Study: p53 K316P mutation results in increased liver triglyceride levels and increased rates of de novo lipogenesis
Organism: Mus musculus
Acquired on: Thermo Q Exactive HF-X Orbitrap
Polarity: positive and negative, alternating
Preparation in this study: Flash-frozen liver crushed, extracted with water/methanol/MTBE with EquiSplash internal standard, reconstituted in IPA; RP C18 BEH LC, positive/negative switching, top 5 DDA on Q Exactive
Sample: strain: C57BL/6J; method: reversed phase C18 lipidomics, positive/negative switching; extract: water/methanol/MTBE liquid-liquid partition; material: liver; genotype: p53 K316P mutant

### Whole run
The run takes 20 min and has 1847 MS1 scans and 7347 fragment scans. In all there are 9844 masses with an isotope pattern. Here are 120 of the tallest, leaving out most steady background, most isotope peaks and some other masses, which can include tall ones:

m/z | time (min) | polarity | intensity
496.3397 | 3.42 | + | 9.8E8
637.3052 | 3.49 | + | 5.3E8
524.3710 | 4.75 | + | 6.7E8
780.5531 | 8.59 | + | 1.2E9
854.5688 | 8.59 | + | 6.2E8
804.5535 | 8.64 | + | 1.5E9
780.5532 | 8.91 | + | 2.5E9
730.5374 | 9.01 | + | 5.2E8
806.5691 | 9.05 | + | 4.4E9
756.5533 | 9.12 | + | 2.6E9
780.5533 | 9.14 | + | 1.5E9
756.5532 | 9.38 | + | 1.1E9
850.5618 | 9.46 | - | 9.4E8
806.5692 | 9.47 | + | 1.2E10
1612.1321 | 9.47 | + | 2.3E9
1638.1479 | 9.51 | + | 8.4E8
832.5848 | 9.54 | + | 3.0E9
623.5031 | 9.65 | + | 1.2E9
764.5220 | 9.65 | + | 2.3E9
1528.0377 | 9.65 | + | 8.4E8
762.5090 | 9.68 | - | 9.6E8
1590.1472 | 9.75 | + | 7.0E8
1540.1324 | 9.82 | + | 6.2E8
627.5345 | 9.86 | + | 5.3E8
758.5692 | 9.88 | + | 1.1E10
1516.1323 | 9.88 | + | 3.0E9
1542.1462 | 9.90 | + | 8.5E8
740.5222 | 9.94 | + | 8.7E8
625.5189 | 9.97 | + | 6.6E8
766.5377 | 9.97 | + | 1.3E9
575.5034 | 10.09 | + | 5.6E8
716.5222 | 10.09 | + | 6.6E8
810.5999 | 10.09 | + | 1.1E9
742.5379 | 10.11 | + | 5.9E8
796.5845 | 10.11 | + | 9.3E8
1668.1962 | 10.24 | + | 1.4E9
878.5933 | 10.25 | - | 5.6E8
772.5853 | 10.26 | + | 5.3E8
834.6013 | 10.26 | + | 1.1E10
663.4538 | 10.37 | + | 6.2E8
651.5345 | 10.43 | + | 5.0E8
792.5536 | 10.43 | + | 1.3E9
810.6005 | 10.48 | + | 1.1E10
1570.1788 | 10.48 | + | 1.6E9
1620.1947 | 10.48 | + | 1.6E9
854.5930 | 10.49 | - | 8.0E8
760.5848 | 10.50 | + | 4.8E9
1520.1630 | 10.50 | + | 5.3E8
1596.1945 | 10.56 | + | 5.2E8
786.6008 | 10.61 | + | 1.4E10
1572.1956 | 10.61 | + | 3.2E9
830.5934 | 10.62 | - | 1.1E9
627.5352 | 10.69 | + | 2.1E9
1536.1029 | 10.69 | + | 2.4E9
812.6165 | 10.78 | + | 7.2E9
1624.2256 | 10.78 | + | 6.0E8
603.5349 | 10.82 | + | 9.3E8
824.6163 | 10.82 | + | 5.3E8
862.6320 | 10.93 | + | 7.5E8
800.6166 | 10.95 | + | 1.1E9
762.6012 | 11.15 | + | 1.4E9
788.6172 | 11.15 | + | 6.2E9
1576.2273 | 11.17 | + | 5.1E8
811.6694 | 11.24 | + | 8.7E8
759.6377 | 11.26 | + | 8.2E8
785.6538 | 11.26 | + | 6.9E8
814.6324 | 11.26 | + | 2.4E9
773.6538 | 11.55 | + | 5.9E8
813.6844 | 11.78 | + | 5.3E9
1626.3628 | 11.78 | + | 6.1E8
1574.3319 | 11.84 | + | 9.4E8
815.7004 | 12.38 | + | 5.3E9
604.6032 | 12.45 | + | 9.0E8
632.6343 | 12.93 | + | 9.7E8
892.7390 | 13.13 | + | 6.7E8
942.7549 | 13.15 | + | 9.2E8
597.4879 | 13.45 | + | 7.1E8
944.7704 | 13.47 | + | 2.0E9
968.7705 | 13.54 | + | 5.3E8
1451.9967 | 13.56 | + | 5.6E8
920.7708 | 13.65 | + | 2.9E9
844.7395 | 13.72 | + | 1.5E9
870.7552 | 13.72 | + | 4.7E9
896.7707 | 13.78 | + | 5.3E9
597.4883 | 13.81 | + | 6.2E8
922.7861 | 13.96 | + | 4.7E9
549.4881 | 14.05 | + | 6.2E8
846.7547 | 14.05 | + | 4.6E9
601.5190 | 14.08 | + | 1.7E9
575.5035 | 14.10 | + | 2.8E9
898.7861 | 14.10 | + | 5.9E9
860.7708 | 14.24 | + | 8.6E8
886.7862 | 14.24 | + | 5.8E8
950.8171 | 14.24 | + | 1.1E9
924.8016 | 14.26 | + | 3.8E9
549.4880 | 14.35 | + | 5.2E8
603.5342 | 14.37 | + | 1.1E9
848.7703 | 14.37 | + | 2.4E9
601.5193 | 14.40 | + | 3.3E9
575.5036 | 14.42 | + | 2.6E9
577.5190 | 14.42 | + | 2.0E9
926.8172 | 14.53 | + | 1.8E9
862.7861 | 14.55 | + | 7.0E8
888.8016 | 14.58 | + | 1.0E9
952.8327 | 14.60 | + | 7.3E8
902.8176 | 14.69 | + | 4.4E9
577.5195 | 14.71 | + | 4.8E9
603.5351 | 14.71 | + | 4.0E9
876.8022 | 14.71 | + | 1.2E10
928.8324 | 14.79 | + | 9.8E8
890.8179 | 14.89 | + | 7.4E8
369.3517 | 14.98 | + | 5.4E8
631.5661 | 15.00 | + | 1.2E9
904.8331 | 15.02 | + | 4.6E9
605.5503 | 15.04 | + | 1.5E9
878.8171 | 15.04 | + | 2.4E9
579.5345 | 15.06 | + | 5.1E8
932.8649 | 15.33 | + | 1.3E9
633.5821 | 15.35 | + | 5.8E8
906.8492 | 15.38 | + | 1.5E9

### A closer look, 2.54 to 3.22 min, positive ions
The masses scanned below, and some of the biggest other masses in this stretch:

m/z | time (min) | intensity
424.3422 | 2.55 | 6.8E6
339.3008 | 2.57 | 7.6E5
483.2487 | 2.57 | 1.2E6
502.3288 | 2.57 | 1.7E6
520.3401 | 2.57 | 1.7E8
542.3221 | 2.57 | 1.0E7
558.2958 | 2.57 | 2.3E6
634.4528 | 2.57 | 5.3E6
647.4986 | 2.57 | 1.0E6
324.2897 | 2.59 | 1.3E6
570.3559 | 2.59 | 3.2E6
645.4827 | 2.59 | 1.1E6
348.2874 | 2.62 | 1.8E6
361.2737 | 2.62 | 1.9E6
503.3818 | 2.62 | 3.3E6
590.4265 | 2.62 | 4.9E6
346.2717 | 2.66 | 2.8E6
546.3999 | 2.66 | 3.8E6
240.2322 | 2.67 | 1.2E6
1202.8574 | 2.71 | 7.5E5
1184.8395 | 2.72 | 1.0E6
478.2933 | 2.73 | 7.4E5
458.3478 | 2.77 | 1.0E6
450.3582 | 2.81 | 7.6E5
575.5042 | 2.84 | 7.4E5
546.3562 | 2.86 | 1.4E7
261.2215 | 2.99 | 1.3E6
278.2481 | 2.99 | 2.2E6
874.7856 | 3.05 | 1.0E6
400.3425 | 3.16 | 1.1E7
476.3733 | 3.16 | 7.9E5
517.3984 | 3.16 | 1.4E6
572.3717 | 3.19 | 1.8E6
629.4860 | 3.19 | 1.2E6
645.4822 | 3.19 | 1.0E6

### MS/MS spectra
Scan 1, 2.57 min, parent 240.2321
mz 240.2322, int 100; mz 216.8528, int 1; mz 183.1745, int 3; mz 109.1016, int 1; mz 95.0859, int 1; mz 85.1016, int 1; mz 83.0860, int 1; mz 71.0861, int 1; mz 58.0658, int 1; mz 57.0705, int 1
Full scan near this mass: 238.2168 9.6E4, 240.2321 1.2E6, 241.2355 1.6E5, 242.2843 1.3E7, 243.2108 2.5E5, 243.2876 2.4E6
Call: The ion is C15H30NO+.
Fragment ions: 57.0705: C4H9+; 58.0658: C3H8N+; 71.0861: C5H11+; 83.0860: C6H11+; 85.1016: C6H13+; 95.0859: C7H11+; 109.1016: C8H13+; 183.1745: C12H23O+ (loss of C3H7N); 240.2322: C15H30NO+ (precursor)

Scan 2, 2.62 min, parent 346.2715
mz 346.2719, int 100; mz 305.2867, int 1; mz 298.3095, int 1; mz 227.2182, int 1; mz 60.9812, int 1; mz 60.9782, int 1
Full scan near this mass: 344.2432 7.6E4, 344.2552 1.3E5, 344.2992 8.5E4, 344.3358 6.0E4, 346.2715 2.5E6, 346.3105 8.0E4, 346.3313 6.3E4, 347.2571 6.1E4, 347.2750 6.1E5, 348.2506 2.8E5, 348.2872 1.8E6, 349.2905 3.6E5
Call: The ion is C20H37NNaO2+. This ion alone may not settle the call.

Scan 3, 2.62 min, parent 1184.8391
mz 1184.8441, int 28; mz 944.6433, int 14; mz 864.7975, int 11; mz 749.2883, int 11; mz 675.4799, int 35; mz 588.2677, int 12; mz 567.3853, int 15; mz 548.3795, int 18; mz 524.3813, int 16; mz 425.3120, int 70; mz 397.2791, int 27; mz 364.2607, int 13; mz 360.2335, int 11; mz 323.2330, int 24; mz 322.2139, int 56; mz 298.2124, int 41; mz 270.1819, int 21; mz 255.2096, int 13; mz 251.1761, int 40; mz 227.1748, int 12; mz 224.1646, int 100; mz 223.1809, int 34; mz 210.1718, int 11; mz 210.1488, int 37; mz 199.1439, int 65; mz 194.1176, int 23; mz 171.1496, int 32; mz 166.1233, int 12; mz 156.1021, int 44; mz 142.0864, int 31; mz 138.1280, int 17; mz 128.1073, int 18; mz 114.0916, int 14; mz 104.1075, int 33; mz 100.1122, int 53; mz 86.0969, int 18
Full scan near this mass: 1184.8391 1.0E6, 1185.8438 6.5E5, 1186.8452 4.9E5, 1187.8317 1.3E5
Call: [M+H]+ of C62H109N11O11; a weak lead is CC=CCC(C)C=C1C(=O)NC(CC)C(=O)N(C)CC(=O)N(C)C(CC(C)C)C(=O)NC(C(C)C)C(=O)N(C)C(CC(C)C)C(=O)NC(C)C(=O)NC(C)C(=O)N(C)C(CC(C)C)C(=O)N(C)C(CC(C)C)C(=O)N(C)C(C(C)C)C(=O)N1C or something close to it.
Structure candidates, most likely first: CC=CCC(C)C=C1C(=O)NC(CC)C(=O)N(C)CC(=O)N(C)C(CC(C)C)C(=O)NC(C(C)C)C(=O)N(C)C(CC(C)C)C(=O)NC(C)C(=O)NC(C)C(=O)N(C)C(CC(C)C)C(=O)N(C)C(CC(C)C)C(=O)N(C)C(C(C)C)C(=O)N1C as [M+H]+ 0.21; CC=CCC(C)C1CC(C)C2C(=O)N(C)C1C(=O)NC(CC)C(=O)N(C)CC(=O)N(C)C(CC(C)C)C(=O)NC(C(C)C)C(=O)N(C)C(CC(C)C)C(=O)NC(C)C(=O)NC(C)C(=O)N(C)C(CC(C)C)C(=O)N(C)C(CC(C)C)C(=O)N2C as [M+H]+ 0.05; Isocyclosporin A, CC=CCC(C)C1OC(=O)C(C(C)C)N(C)C(=O)C(CC(C)C)N(C)C(=O)C(CC(C)C)N(C)C(=O)C(C)NC(=O)C(C)NC(=O)C(CC(C)C)N(C)C(=O)C(C(C)C)NC(=O)C(CC(C)C)N(C)C(=O)CN(C)C(=O)C(CC)NC(=O)C1NC as [M+H-H2O]+ 0.03; something else 0.71
Fragment ions: 86.0969: C5H12N+; 100.1122: C6H14N+; 104.1075: C5H14NO+; 114.0916: C6H12NO+; 128.1073: C7H14NO+; 138.1280: C9H16N+; 142.0864: C7H12NO2+; 156.1021: C8H14NO2+; 166.1233: C10H16NO+; 171.1496: C9H19N2O+; 194.1176: C11H16NO2+; 210.1488: C12H20NO2+; 210.1718: C10H20N5+; 223.1809: C13H23N2O+; 224.1646: C13H22NO2+; 251.1761: C14H23N2O2+; 270.1819: C13H24N3O3+; 322.2139: C17H28N3O3+; 364.2607: C20H34N3O3+; 944.6433: C50H86N7O10+; 1184.8441: C62H110N11O11+ (precursor)

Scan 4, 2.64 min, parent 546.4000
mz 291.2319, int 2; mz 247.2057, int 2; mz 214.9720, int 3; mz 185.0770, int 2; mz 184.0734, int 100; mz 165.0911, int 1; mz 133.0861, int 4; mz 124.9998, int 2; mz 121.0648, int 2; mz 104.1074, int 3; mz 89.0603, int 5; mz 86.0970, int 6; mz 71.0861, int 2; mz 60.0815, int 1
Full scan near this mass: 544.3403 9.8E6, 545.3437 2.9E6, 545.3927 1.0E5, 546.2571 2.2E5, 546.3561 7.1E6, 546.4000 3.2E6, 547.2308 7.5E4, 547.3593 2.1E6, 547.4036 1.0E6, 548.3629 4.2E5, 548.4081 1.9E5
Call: Fragments with one fitting formula: 89.0603 C4H9O2+, 86.0970 C5H12N+. Formula: undetermined. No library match. The spectrum may be mixed.

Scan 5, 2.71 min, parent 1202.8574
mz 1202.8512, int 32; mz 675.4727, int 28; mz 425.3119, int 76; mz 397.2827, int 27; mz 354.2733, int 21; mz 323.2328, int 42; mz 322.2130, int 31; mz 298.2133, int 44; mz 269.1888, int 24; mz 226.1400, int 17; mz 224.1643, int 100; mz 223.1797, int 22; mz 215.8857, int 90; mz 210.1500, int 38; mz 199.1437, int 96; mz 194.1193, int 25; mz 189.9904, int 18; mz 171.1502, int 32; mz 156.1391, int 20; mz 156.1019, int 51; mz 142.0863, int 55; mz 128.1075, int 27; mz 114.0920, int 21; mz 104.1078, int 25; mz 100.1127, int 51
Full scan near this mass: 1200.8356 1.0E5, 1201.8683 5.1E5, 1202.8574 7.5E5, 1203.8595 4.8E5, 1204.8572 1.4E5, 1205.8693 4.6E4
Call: Fragments with one fitting formula: 171.1502 C9H19N2O+, 156.1391 C9H18NO+, 128.1075 C7H14NO+, 114.0920 C6H12NO+, 104.1078 C5H14NO+, 100.1127 C6H14N+. Formula: undetermined. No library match.

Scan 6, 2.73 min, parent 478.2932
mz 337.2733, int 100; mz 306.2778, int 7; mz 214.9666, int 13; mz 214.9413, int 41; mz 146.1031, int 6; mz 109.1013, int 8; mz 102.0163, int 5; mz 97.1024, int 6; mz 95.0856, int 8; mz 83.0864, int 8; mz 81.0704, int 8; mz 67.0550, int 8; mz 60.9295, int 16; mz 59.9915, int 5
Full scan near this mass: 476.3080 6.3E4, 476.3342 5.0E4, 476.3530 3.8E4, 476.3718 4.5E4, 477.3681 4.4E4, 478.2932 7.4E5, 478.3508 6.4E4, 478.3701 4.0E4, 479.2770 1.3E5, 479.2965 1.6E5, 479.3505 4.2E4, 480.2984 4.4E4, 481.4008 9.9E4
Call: LPE 18:2, C23H44NO7P, [M+H]+; lysophosphatidylethanolamine by its class-specific fragments.
Fragment ions: 67.0550: C5H7+; 81.0704: C6H9+; 83.0864: C6H11+; 95.0856: C7H11+; 97.1024: C7H13+; 109.1013: C8H13+

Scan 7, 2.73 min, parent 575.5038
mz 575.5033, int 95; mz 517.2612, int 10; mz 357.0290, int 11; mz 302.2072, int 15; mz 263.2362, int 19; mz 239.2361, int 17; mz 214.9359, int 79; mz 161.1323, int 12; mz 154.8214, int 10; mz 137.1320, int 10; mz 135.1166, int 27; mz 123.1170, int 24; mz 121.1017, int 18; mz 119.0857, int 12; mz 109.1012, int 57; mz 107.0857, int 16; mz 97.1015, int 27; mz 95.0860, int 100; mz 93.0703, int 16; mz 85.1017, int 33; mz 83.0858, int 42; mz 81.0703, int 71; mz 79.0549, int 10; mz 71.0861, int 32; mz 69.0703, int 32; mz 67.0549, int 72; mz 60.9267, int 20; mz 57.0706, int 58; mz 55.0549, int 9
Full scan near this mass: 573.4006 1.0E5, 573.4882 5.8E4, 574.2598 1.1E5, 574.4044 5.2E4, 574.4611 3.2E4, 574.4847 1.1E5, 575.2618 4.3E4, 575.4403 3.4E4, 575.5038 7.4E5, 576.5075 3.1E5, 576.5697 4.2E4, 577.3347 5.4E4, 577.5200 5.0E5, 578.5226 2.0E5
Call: C37H67O4+; most likely C37H68O5 as [M+H-H2O]+. No structure assigned. Likely class: Glycerolipids.
Fragment ions: 55.0549: C4H7+; 57.0706: C4H9+; 67.0549: C5H7+; 69.0703: C5H9+; 71.0861: C5H11+; 79.0549: C6H7+; 81.0703: C6H9+; 83.0858: C6H11+; 85.1017: C6H13+; 93.0703: C7H9+; 95.0860: C7H11+; 97.1015: C7H13+; 107.0857: C8H11+; 109.1012: C8H13+; 119.0857: C9H11+; 121.1017: C9H13+; 123.1170: C9H15+; 135.1166: C10H15+; 137.1320: C10H17+; 161.1323: C12H17+; 575.5033: C37H67O4+ (precursor)

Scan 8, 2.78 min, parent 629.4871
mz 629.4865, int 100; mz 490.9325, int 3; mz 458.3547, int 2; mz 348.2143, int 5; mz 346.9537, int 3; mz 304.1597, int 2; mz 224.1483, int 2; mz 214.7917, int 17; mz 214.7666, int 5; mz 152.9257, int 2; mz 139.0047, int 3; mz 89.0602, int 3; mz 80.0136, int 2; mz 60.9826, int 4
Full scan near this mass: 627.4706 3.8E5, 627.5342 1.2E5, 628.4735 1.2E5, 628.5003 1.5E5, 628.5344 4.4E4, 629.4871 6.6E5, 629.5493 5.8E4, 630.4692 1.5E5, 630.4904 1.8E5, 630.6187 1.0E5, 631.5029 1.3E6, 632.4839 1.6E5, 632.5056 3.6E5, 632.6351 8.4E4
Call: Fragments with one fitting formula: 89.0602 C4H9O2+, 80.0136 C4H2NO+. Formula: undetermined. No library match.

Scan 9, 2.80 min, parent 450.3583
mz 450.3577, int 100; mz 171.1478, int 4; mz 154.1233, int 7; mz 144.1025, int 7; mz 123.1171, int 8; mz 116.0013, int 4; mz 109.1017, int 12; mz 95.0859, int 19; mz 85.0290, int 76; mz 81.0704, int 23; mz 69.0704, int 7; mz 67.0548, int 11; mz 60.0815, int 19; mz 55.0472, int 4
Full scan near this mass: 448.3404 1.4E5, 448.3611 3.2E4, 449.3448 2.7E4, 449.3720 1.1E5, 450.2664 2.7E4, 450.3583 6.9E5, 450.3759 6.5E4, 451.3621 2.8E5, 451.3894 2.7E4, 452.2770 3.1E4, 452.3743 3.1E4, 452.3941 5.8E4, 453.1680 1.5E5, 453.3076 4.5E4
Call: The ion is C27H48NO4+. Likely class: Fatty Acyls.
Fragment ions: 60.0815: C3H10N+; 67.0548: C5H7+; 69.0704: C5H9+; 81.0704: C6H9+; 85.0290: C4H5O2+; 95.0859: C7H11+; 109.1017: C8H13+; 123.1171: C9H15+; 144.1025: C7H14NO2+; 154.1233: C9H16NO+; 450.3577: C27H48NO4+ (precursor)

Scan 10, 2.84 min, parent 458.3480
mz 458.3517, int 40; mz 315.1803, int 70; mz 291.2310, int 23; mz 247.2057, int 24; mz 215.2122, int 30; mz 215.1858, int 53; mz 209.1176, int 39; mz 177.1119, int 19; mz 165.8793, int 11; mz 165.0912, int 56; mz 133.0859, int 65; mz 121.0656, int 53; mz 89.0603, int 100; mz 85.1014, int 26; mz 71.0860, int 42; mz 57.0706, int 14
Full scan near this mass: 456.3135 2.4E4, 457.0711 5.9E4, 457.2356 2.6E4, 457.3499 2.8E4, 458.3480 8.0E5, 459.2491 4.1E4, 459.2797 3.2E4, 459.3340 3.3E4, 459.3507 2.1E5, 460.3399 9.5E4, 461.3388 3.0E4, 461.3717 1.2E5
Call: C25H48NO6+; most likely C25H44O6 as [M+NH4]+. No structure assigned. Likely class: Benzene and substituted derivatives.
Structure candidates for C25H44O6 [M+NH4]+, most likely first: CCCCCCC(C)(C)c1ccc(OCCOCCOCCOCCOCCO)cc1 0.28; CCCCCCCCCc1ccc(OCCOCCOCCOCCOCCO)cc1 0.14; something else 0.58
Fragment ions: 57.0706: C4H9+; 71.0860: C5H11+; 85.1014: C6H13+; 121.0656: C8H9O+; 165.0912: C10H13O2+; 209.1176: C12H17O3+; 247.2057: C17H27O+; 315.1803: C16H27O6+; 458.3517: C25H48NO6+ (precursor)

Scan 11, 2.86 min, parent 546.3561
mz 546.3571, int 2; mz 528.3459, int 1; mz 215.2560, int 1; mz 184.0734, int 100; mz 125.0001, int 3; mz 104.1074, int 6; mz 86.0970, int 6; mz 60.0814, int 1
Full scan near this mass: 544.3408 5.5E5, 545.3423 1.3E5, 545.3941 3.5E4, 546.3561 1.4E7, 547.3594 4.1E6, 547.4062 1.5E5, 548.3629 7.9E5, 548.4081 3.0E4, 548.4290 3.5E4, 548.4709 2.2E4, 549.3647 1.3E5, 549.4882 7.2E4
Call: lysophosphatidylcholine; LPC 20:3; C28H52NO7P; [M+H]+.
Fragment ions: 86.0970: C5H12N+; 104.1074: C5H14NO+; 184.0734: C5H15NO4P+; 546.3571: C28H53NO7P+ (precursor)

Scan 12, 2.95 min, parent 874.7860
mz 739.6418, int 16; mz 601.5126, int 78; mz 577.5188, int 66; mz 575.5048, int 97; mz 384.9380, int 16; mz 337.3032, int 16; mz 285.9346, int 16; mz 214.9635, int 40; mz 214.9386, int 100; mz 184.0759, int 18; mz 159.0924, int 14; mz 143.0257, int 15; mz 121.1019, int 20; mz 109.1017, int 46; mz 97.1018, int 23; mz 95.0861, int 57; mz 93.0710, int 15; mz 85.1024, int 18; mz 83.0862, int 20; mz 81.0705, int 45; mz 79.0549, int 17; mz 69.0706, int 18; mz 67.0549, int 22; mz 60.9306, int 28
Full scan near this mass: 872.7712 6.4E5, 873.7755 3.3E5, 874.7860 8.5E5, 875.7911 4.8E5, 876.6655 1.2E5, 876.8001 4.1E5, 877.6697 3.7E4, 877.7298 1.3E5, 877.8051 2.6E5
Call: The ion is C55H104NO6+. Likely class: Glycerolipids.
Fragment ions: 67.0549: C5H7+; 69.0706: C5H9+; 79.0549: C6H7+; 81.0705: C6H9+; 83.0862: C6H11+; 85.1024: C6H13+; 93.0710: C7H9+; 95.0861: C7H11+; 97.1018: C7H13+; 109.1017: C8H13+; 121.1019: C9H13+; 184.0759: C12H10NO+; 575.5048: C37H67O4+; 577.5188: C37H69O4+

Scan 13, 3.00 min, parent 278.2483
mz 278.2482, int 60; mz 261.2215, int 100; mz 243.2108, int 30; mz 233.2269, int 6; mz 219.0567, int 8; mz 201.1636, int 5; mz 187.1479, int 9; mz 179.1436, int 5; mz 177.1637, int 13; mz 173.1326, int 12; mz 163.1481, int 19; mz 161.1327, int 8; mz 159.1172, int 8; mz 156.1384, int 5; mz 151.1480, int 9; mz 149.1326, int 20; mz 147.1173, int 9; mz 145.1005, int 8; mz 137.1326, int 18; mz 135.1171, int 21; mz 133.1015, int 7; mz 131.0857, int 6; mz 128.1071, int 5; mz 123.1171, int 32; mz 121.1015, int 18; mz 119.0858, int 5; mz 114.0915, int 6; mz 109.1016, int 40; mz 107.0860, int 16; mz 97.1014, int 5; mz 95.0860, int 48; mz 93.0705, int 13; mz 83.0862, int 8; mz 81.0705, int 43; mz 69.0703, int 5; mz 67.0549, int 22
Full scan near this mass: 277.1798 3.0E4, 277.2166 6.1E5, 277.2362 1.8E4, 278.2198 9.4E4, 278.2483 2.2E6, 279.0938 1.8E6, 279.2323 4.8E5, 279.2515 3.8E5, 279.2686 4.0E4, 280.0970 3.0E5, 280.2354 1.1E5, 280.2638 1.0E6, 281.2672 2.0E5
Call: The ion is C18H32NO+.
Fragment ions: 67.0549: C5H7+; 69.0703: C5H9+; 81.0705: C6H9+; 83.0862: C6H11+; 93.0705: C7H9+; 95.0860: C7H11+; 97.1014: C7H13+; 107.0860: C8H11+; 109.1016: C8H13+; 114.0915: C6H12NO+; 119.0858: C9H11+; 121.1015: C9H13+; 123.1171: C9H15+; 128.1071: C7H14NO+; 131.0857: C10H11+; 133.1015: C10H13+; 135.1171: C10H15+; 137.1326: C10H17+; 147.1173: C11H15+; 149.1326: C11H17+; 151.1480: C11H19+; 156.1384: C9H18NO+; 161.1327: C12H17+; 163.1481: C12H19+; 177.1637: C13H21+; 179.1436: C12H19O+ (loss of C6H13N); 201.1636: C15H21+; 233.2269: C17H29+ (loss of CH3NO); 243.2108: C18H27+ (loss of H2O + NH3); 261.2215: C18H29O+ (loss of NH3); 278.2482: C18H32NO+ (precursor)

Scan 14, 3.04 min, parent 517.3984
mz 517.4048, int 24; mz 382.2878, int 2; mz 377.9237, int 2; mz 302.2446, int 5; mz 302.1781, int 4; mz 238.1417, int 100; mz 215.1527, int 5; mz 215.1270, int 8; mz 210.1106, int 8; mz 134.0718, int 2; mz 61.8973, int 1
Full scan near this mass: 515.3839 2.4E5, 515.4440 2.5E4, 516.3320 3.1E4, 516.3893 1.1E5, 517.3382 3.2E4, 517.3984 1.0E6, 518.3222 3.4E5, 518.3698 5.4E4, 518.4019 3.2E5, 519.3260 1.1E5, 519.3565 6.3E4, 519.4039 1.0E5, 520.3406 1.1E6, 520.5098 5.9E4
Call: Formula candidates: C29H54N2NaO4+, score 0.10. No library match.

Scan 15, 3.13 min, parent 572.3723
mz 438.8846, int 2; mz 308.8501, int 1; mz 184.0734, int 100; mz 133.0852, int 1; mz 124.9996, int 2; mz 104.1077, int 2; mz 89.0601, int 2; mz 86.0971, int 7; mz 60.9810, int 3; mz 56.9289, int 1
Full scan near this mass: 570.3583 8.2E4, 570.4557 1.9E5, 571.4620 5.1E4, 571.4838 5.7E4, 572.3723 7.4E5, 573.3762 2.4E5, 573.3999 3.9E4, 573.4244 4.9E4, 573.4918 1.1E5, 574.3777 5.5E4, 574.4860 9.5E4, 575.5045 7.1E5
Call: Tentatively the lipid LPC 22:4 (C30H54NO7P, [M+H]+).
Fragment ions: 86.0971: C5H12N+; 184.0734: C5H15NO4P+

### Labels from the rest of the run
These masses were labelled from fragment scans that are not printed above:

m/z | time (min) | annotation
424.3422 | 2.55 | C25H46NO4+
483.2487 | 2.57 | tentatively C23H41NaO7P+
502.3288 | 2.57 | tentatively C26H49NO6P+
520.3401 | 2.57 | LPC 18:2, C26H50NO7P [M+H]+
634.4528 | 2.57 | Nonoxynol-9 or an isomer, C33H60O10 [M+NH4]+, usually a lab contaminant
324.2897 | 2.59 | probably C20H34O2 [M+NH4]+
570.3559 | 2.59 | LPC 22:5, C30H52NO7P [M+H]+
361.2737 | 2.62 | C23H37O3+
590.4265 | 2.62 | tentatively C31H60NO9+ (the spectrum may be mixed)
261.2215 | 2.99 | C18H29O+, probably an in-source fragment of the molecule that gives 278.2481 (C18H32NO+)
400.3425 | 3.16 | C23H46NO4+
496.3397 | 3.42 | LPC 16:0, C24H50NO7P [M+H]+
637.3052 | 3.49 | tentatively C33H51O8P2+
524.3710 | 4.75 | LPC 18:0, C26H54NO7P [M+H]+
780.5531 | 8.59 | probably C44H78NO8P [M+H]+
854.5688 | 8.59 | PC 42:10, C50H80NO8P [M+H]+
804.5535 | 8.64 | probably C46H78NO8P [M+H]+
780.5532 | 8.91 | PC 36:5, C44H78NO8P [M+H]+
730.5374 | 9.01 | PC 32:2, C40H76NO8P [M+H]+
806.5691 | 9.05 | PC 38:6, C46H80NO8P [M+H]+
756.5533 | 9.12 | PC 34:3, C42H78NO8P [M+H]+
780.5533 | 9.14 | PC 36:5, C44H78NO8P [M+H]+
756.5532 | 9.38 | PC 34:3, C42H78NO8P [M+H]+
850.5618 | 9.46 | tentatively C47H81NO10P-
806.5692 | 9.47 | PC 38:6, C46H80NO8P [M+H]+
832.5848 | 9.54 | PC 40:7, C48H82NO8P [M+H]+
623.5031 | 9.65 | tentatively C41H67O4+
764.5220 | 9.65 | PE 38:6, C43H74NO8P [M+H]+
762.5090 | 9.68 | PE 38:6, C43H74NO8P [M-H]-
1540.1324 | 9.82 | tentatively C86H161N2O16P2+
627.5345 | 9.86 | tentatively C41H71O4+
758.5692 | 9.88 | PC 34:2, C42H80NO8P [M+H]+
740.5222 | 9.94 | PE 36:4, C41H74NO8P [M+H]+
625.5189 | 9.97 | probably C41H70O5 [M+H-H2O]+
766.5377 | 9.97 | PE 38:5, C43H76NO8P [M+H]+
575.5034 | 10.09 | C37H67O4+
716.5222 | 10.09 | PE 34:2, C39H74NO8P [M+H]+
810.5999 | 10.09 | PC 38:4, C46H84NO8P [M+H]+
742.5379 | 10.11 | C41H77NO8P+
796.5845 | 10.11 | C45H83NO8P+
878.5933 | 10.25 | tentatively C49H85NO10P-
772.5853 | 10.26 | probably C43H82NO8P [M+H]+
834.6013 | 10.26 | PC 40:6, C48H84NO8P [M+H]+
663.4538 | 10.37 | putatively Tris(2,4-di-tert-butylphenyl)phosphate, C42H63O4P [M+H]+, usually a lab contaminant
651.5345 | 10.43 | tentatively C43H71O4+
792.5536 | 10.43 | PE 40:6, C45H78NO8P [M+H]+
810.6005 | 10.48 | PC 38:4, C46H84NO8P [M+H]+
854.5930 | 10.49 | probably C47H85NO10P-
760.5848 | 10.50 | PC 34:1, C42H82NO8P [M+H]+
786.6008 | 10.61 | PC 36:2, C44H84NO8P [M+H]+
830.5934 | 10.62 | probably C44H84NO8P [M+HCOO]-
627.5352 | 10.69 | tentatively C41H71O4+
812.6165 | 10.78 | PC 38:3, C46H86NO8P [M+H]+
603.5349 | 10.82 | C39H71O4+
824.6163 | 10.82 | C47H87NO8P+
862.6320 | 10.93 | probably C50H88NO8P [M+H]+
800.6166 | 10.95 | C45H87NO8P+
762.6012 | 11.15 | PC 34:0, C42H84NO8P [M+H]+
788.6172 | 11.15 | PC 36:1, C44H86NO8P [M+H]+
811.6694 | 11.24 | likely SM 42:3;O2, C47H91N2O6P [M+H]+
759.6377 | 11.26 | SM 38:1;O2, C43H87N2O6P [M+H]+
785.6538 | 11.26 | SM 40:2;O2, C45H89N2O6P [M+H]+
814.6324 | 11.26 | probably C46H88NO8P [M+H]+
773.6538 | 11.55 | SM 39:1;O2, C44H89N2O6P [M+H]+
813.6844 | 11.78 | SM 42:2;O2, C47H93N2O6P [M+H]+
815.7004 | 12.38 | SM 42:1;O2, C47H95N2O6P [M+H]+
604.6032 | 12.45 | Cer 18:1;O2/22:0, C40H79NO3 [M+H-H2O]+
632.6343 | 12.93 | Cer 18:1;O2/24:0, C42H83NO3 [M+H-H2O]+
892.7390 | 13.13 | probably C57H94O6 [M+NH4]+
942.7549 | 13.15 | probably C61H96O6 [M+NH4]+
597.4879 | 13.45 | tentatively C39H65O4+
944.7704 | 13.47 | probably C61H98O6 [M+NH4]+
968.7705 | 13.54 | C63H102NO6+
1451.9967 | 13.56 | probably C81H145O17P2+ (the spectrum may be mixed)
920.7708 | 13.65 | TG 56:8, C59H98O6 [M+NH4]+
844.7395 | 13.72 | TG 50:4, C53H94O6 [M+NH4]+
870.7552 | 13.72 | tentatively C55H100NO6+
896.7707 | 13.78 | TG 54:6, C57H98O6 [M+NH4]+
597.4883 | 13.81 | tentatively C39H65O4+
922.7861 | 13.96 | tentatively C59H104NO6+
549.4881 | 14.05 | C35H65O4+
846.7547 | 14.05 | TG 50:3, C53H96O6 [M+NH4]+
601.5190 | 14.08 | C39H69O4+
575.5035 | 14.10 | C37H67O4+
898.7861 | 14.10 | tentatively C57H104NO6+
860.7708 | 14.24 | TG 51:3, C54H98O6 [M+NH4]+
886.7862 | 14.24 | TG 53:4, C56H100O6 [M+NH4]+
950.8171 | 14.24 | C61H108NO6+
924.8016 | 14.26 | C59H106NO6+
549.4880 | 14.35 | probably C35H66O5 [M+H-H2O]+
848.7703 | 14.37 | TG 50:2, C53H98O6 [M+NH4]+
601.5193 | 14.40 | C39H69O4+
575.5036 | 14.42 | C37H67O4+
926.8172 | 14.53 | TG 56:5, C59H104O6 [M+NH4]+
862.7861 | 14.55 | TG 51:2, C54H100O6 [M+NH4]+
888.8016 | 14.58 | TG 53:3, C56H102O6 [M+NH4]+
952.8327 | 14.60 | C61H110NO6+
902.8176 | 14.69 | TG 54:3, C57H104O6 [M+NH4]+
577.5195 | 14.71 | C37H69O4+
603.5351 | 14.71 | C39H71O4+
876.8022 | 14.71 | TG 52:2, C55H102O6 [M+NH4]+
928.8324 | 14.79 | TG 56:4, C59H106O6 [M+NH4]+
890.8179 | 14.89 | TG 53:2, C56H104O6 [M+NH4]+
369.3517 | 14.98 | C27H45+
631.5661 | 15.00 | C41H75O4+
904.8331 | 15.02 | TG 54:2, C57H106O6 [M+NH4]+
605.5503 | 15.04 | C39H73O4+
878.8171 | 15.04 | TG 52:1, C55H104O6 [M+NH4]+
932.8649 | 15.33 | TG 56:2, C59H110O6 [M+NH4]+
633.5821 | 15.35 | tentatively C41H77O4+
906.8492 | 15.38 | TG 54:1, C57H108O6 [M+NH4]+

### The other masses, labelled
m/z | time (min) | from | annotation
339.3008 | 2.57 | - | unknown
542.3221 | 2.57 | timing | probably [M+Na]+ of the molecule that gives 520.3401 (LPC 18:2)
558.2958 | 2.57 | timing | probably [M+K]+ of the molecule that gives 520.3401 (LPC 18:2)
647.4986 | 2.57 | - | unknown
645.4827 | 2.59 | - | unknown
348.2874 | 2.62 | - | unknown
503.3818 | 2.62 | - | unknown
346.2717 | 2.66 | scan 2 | probably C20H37NNaO2+
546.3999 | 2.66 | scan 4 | unknown
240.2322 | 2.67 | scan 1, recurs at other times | C15H30NO+ (perhaps background, or a peak's tail)
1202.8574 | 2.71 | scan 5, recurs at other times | unknown (perhaps background, or a peak's tail)
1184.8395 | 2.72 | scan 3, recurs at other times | tentatively CC=CCC(C)C=C1C(=O)NC(CC)C(=O)N(C)CC(=O)N(C)C(CC(C)C)C(=O)NC(C(C)C)C(=O)N(C)C(CC(C)C)C(=O)NC(C)C(=O)NC(C)C(=O)N(C)C(CC(C)C)C(=O)N(C)C(CC(C)C)C(=O)N(C)C(C(C)C)C(=O)N1C or an isomer, C62H109N11O11 [M+H]+ (perhaps background, or a peak's tail)
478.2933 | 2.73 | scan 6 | LPE 18:2, C23H44NO7P [M+H]+
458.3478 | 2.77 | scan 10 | probably C25H44O6 [M+NH4]+
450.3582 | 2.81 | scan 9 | C27H48NO4+
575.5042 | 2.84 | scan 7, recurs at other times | probably C37H68O5 [M+H-H2O]+ (perhaps background, or a peak's tail)
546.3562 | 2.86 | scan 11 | LPC 20:3, C28H52NO7P [M+H]+
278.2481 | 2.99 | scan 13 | C18H32NO+
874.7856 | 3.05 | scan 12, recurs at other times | C55H104NO6+ (perhaps background, or a peak's tail)
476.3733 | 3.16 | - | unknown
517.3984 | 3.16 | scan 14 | unknown
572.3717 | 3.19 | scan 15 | tentatively LPC 22:4, C30H54NO7P [M+H]+
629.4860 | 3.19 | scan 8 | unknown
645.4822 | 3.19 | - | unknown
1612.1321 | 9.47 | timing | probably [2M+H]+ of the molecule that gives 806.5692 (PC 38:6)
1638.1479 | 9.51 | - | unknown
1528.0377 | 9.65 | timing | probably [2M+H]+ of the molecule that gives 764.5220 (PE 38:6)
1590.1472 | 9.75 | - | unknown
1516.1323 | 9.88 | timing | probably [2M+H]+ of the molecule that gives 758.5692 (PC 34:2)
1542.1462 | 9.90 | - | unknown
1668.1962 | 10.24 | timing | probably [2M+H]+ of the molecule that gives 834.6013 (PC 40:6)
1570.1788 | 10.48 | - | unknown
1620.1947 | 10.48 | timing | probably [2M+H]+ of the molecule that gives 810.6005 (PC 38:4)
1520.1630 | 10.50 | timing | probably [2M+H]+ of the molecule that gives 760.5848 (PC 34:1)
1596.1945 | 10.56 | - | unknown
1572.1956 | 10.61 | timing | probably [2M+H]+ of the molecule that gives 786.6008 (PC 36:2)
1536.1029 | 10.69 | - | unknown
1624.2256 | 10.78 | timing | probably [2M+H]+ of the molecule that gives 812.6165 (PC 38:3)
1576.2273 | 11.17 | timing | probably [2M+H]+ of the molecule that gives 788.6172 (PC 36:1)
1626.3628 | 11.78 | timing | probably [2M+H]+ of the molecule that gives 813.6844 (SM 42:2;O2)
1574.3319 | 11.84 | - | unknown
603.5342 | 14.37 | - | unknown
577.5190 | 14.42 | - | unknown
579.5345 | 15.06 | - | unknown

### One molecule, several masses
- At 2.57 min, 3 masses probably come from one molecule, LPC 18:2 (C26H50NO7P): 520.3401 [M+H]+, 542.3221 [M+Na]+ and 558.2958 [M+K]+.
- At 9.47 min, 2 masses probably come from one molecule, PC 38:6 (C46H80NO8P): 806.5692 [M+H]+ and 1612.1321 [2M+H]+.
- At 9.65 min, 2 masses probably come from one molecule, PE 38:6 (C43H74NO8P): 764.5220 [M+H]+ and 1528.0377 [2M+H]+.
- At 9.88 min, 2 masses probably come from one molecule, PC 34:2 (C42H80NO8P): 758.5692 [M+H]+ and 1516.1323 [2M+H]+.
- At 10.26 min, 2 masses probably come from one molecule, PC 40:6 (C48H84NO8P): 834.6013 [M+H]+ and 1668.1962 [2M+H]+.
- At 10.48 min, 2 masses probably come from one molecule, PC 38:4 (C46H84NO8P): 810.6005 [M+H]+ and 1620.1947 [2M+H]+.
- At 10.50 min, 2 masses probably come from one molecule, PC 34:1 (C42H82NO8P): 760.5848 [M+H]+ and 1520.1630 [2M+H]+.
- At 10.61 min, 2 masses probably come from one molecule, PC 36:2 (C44H84NO8P): 786.6008 [M+H]+ and 1572.1956 [2M+H]+.
- At 10.78 min, 2 masses probably come from one molecule, PC 38:3 (C46H86NO8P): 812.6165 [M+H]+ and 1624.2256 [2M+H]+.
- At 11.15 min, 2 masses probably come from one molecule, PC 36:1 (C44H86NO8P): 788.6172 [M+H]+ and 1576.2273 [2M+H]+.
- At 11.78 min, 2 masses probably come from one molecule, SM 42:2;O2 (C47H93N2O6P): 813.6844 [M+H]+ and 1626.3628 [2M+H]+.